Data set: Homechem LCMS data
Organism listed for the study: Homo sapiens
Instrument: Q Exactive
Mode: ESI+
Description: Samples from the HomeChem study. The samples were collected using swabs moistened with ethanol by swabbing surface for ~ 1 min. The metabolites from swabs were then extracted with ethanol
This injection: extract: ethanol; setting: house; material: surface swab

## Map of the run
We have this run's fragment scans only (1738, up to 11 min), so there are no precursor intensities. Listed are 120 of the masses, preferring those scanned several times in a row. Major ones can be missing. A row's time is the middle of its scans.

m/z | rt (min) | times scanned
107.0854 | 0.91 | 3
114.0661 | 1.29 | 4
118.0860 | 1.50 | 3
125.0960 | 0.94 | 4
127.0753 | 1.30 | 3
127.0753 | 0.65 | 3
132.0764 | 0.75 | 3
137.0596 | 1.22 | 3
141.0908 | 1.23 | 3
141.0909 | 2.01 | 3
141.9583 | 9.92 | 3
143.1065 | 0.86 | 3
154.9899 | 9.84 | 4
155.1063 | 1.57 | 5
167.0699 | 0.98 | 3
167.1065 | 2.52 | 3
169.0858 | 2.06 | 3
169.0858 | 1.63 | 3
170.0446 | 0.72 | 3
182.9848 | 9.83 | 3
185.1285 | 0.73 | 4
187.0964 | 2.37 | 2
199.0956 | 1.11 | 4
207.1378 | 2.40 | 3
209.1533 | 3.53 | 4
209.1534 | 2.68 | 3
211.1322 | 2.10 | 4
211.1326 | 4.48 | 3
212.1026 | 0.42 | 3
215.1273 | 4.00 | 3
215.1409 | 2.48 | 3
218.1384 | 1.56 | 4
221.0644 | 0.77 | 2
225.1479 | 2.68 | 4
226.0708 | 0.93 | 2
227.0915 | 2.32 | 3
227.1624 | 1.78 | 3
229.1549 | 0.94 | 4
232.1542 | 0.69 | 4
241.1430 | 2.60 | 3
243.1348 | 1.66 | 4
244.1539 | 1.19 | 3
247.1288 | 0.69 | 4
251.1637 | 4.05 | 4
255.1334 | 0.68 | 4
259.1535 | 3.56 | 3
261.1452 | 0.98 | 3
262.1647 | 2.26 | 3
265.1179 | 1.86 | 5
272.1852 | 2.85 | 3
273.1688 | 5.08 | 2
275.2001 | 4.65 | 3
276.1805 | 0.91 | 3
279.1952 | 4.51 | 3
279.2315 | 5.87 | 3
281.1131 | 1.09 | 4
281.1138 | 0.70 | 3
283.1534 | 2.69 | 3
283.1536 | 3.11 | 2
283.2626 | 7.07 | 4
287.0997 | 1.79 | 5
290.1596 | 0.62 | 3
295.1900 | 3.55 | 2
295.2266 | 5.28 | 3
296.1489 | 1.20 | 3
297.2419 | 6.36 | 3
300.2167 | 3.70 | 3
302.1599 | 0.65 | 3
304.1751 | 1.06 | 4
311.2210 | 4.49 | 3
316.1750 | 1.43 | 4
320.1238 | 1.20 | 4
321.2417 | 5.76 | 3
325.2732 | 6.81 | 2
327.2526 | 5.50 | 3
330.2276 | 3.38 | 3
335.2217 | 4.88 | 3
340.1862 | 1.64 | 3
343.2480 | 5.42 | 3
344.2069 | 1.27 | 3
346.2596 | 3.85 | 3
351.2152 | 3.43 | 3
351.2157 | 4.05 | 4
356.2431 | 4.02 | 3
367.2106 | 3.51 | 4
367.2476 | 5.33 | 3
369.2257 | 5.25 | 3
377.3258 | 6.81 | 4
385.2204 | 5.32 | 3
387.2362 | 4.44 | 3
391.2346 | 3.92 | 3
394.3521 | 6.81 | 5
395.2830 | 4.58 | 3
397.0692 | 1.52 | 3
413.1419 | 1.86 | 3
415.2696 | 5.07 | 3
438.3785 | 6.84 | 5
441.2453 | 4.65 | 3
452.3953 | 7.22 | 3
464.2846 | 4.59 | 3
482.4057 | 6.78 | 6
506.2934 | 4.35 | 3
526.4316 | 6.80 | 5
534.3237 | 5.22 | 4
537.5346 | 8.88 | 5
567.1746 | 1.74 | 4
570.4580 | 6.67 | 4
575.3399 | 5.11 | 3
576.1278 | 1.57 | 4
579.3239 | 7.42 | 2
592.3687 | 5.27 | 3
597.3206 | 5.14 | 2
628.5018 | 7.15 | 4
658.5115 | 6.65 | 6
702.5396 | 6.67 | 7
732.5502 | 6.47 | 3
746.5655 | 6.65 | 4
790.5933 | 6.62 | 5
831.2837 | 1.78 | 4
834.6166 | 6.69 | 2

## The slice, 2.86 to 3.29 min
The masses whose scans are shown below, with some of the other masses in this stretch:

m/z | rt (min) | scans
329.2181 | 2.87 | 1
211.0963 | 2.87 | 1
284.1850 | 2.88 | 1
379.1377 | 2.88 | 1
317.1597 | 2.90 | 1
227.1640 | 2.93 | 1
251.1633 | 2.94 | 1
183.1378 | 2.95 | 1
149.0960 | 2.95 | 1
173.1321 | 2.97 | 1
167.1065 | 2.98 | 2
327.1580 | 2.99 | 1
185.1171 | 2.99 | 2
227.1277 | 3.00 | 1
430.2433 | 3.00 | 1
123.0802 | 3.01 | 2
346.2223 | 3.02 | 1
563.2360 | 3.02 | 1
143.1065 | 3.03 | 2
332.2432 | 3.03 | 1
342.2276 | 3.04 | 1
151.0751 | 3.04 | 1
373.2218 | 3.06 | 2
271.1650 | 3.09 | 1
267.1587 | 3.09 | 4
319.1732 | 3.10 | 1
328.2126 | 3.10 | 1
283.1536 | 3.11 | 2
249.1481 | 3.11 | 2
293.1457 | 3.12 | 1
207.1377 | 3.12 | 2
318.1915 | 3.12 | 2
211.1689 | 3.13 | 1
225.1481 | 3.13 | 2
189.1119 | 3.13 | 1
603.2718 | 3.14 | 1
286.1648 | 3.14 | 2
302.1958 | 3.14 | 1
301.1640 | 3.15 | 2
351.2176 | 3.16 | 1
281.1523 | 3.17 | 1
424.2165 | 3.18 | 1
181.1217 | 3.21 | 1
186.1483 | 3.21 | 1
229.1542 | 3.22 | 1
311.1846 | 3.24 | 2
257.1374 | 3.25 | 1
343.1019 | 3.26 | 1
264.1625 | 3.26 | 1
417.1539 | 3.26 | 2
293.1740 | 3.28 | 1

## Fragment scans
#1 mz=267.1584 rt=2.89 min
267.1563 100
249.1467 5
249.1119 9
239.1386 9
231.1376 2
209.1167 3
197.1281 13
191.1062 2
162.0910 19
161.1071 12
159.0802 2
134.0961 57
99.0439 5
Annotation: Low-mass fragments fit 161.1071 C10H13N2+, 134.0961 C9H12N+, 99.0439 C5H7O2+. No formula scored well. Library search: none.

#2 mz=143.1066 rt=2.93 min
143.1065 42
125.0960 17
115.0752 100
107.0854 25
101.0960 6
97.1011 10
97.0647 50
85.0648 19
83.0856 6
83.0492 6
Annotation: C8H15O2+; most likely C8H14O2 as [M+H]+. No structure assigned. Estimated probability 0.98.
Possible structures for C8H14O2 [M+H]+ (probability): Ethyl 5-hexenoate, C=CCCCC(=O)OCC, p=0.20; 4-ethoxyhex-3-en-2-one, CCOC(=CC(C)=O)CC, p=0.09; 4-ethoxy-3-methylpent-3-en-2-one, CCOC(C)=C(C)C(C)=O, p=0.05; 2,4-Octanedione, CCCCC(=O)CC(C)=O, p=0.04; 3-ethoxyhex-3-en-2-one, CCC=C(OCC)C(C)=O, p=0.03; not listed, p=0.59

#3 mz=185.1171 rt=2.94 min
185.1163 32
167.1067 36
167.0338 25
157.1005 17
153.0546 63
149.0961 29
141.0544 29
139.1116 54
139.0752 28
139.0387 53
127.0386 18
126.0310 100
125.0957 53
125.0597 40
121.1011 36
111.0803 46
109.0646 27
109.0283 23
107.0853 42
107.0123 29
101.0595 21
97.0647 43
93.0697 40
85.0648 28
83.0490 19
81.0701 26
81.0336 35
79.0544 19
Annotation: Precursor loses H2O to 167.1067, 2 H2O to 149.0961, CH2O2 to 139.1116, CH2O2 + H2O to 121.1011. C10H17O3+; most likely C10H16O3 as [M+H]+. No structure assigned. Estimated probability 0.84.

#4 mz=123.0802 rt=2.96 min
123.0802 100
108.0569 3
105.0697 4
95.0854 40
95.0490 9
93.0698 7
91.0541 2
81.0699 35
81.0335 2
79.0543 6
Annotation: Composition C8H11O+; not identified further. Estimated probability 1.00.

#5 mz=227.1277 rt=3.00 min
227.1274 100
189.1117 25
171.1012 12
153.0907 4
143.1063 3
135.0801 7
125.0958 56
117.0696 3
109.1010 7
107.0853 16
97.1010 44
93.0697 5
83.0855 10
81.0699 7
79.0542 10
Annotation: Composition C12H19O4+; not identified further. Estimated probability 1.00.

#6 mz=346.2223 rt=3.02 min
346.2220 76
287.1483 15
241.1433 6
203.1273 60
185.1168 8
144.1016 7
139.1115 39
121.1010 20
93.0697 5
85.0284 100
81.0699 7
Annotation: [M+H]+ of CAR 10:1;O2, C17H31NO6 (rule-based lipid annotation).

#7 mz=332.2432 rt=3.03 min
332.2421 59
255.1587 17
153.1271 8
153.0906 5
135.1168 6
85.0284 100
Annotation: acylcarnitine; CAR 10:0;O; C17H33NO5; [M+H]+.

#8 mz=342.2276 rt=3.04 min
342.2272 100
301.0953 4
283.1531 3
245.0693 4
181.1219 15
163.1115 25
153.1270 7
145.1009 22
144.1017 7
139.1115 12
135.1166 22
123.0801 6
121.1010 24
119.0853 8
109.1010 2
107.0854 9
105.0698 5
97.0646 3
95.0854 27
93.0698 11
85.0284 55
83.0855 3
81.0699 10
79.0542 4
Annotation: CAR 11:2;O, C18H31NO5, [M+H]+; acylcarnitine by its class-specific fragments.

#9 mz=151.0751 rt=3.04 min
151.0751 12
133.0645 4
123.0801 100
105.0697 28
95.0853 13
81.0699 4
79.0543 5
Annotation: Composition C9H11O2+; not identified further. Estimated probability 1.00.

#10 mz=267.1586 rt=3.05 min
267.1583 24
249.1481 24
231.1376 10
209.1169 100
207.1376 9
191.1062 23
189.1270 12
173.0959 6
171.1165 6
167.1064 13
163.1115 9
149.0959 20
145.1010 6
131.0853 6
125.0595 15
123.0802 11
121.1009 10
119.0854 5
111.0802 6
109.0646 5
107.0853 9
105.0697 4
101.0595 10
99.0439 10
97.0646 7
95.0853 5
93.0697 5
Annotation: Composition C15H23O4+; not identified further. Estimated probability 1.00.

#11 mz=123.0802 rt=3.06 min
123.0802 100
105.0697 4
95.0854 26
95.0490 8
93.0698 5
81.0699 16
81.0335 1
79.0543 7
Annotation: Composition C8H11O+; not identified further. Estimated probability 1.00.

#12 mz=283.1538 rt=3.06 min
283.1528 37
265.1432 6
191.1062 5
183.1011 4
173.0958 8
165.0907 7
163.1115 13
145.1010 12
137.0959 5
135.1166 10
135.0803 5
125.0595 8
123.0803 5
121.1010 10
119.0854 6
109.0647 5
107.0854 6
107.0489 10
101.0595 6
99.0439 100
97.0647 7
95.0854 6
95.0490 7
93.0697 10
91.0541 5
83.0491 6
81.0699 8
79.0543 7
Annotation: Composition C15H23O5+; not identified further. Estimated probability 0.99.

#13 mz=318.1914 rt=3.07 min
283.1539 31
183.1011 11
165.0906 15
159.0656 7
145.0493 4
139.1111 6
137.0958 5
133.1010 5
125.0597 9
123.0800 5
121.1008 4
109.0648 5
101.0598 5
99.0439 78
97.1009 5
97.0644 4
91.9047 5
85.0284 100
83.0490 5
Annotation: [M+H]+ of CAR 8:1;O2, C15H27NO6 (rule-based lipid annotation).

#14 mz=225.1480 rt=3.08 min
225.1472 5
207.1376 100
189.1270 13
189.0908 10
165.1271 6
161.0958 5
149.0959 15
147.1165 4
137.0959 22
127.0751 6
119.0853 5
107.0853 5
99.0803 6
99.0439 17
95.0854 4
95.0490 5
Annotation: C13H21O3+; most likely C13H20O3 as [M+H]+. No structure assigned. Estimated probability 0.93.

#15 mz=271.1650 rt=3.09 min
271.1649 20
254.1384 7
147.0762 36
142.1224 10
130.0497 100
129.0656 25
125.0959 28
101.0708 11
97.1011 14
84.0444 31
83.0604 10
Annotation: C13H23N2O4+; most likely C13H22N2O4 as [M+H]+. No structure assigned. Estimated probability 0.93. Likely class: Carboxylic acids and derivatives.

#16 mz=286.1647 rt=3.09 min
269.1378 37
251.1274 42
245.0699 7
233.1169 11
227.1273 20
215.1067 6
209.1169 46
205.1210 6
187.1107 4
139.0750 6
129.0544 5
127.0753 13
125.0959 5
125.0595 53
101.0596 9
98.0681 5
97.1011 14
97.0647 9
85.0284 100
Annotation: [M+H]+ of CAR 7:2;O, C14H23NO5 (rule-based lipid annotation).

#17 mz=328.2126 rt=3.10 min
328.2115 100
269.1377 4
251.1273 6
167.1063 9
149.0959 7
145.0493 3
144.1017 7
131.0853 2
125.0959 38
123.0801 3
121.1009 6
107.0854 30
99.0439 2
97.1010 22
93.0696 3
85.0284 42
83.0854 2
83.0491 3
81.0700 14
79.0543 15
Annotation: Level 3: CAR 10:2;O | C17H29NO5 | [M+H]+.

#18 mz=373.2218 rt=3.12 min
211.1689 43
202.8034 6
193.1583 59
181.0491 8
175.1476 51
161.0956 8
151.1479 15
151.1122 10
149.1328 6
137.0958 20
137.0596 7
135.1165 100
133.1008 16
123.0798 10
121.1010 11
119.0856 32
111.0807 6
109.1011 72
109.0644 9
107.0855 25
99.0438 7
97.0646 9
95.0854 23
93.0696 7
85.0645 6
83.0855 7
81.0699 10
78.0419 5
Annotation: Precursor loses C6H10O5 to 211.1689, C6H12O6 to 193.1583. C19H33O7+; most likely C19H32O7 as [M+H]+. No structure assigned. Estimated probability 0.96. Likely class: Fatty Acyls.
Possible structures for C19H32O7 [M+H]+ (probability): CC1=CC(=O)CC(C)(C)C1CCC(C)OC1OC(CO)C(O)C(O)C1O, p=0.12; not listed, p=0.88

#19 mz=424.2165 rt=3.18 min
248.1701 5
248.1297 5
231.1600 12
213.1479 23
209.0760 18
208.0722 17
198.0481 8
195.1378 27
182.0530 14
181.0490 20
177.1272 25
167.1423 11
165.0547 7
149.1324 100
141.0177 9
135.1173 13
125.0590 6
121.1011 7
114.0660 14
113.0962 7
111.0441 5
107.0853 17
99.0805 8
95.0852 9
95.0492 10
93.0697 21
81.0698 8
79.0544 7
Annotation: C18H34NO10+; most likely C18H30O10 as [M+NH4]+. No structure assigned. Estimated probability 0.94.

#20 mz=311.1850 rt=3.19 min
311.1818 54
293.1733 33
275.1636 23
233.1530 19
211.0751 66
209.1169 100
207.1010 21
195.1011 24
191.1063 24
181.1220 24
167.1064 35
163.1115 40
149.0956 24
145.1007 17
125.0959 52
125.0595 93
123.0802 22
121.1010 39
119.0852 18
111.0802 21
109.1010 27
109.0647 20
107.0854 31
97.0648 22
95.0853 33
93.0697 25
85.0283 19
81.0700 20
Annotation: Likely calcium adduct ion: CaC11H31N2O5+. Estimated probability 0.59.

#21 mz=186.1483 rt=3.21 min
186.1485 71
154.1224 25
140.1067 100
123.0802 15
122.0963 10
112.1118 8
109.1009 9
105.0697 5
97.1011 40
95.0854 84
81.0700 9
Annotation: Composition C10H20NO2+; not identified further. Estimated probability 1.00.

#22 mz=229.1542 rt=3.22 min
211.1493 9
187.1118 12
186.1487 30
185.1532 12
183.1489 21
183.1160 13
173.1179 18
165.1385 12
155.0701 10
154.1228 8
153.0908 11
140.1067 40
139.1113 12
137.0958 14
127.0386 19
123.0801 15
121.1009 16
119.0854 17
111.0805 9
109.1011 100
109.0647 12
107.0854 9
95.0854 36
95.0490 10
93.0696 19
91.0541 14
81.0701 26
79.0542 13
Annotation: Precursor loses HNCO to 186.1487, CH2O2 to 183.1489, CH2O2 + H2O to 165.1385. Best ion formula, uncertain: C11H21N2O3+. Estimated probability 0.83.

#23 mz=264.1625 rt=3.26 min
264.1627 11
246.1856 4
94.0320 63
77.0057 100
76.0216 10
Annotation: C12H26NO3S+ fits the precursor's mass; [M+H]+ of C12H25NO3S. Structure not assigned.

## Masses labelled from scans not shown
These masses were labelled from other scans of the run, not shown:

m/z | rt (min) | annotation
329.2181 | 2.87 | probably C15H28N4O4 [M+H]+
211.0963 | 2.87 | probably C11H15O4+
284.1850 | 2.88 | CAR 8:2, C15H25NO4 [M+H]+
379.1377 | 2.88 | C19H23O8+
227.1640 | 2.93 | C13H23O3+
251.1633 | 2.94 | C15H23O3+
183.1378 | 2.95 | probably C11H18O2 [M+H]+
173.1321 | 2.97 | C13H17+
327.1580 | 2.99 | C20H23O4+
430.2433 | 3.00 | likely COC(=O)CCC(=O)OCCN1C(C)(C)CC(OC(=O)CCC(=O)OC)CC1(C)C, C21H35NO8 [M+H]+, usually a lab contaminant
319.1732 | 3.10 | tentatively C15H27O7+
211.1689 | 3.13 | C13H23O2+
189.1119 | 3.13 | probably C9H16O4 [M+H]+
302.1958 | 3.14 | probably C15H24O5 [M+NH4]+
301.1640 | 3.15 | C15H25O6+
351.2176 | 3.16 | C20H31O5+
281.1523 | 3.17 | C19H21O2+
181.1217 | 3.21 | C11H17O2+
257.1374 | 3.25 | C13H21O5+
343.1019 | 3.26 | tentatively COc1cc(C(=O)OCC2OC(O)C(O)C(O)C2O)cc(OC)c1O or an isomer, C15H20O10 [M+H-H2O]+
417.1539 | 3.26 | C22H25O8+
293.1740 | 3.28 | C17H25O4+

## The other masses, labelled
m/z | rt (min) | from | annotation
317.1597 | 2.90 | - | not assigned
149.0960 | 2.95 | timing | probably [M+H-2H2O]+ of the molecule that gives 185.1171 (C10H16O3)
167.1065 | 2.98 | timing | probably [M+H-H2O]+ of the molecule that gives 185.1171 (C10H16O3)
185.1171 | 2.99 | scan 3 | probably C10H16O3 [M+H]+
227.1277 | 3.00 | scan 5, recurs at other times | C12H19O4+ (perhaps background, or a peak's tail)
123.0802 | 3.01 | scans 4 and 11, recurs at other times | C8H11O+ (perhaps background, or a peak's tail)
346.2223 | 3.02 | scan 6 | CAR 10:1;O2, C17H31NO6 [M+H]+
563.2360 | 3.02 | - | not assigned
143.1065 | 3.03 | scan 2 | probably C8H14O2 [M+H]+
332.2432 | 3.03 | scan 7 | CAR 10:0;O, C17H33NO5 [M+H]+
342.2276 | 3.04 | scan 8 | CAR 11:2;O, C18H31NO5 [M+H]+
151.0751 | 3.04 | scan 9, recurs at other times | C9H11O2+ (perhaps background, or a peak's tail)
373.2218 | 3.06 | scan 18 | probably C19H32O7 [M+H]+
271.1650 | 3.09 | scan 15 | probably C13H22N2O4 [M+H]+
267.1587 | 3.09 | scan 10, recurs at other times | C15H23O4+ (perhaps background, or a peak's tail)
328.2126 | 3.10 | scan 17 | CAR 10:2;O, C17H29NO5 [M+H]+
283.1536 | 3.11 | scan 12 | C15H23O5+
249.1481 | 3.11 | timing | probably [M+H-2H2O]+ of the molecule that gives 302.1958 (C15H24O5)
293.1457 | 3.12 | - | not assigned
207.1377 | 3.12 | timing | probably [M+H-H2O]+ of the molecule that gives 225.1481 (C13H20O3)
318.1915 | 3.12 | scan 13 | CAR 8:1;O2, C15H27NO6 [M+H]+
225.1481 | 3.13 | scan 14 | probably C13H20O3 [M+H]+
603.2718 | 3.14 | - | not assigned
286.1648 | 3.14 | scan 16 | CAR 7:2;O, C14H23NO5 [M+H]+
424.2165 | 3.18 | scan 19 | probably C18H30O10 [M+NH4]+
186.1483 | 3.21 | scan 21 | C10H20NO2+
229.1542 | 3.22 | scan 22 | tentatively C11H21N2O3+
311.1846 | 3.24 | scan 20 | probably a calcium adduct ion
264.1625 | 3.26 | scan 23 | probably C12H25NO3S [M+H]+

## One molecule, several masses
- At 2.99 min, 3 masses probably come from one molecule, C10H16O3: 185.1171 [M+H]+, 167.1065 [M+H-H2O]+ and 149.0960 [M+H-2H2O]+.
- At 3.13 min, 2 masses probably come from one molecule, C13H20O3: 225.1481 [M+H]+ and 207.1377 [M+H-H2O]+.
- At 3.14 min, 2 masses probably come from one molecule, C15H24O5: 302.1958 [M+NH4]+ and 249.1481 [M+H-2H2O]+.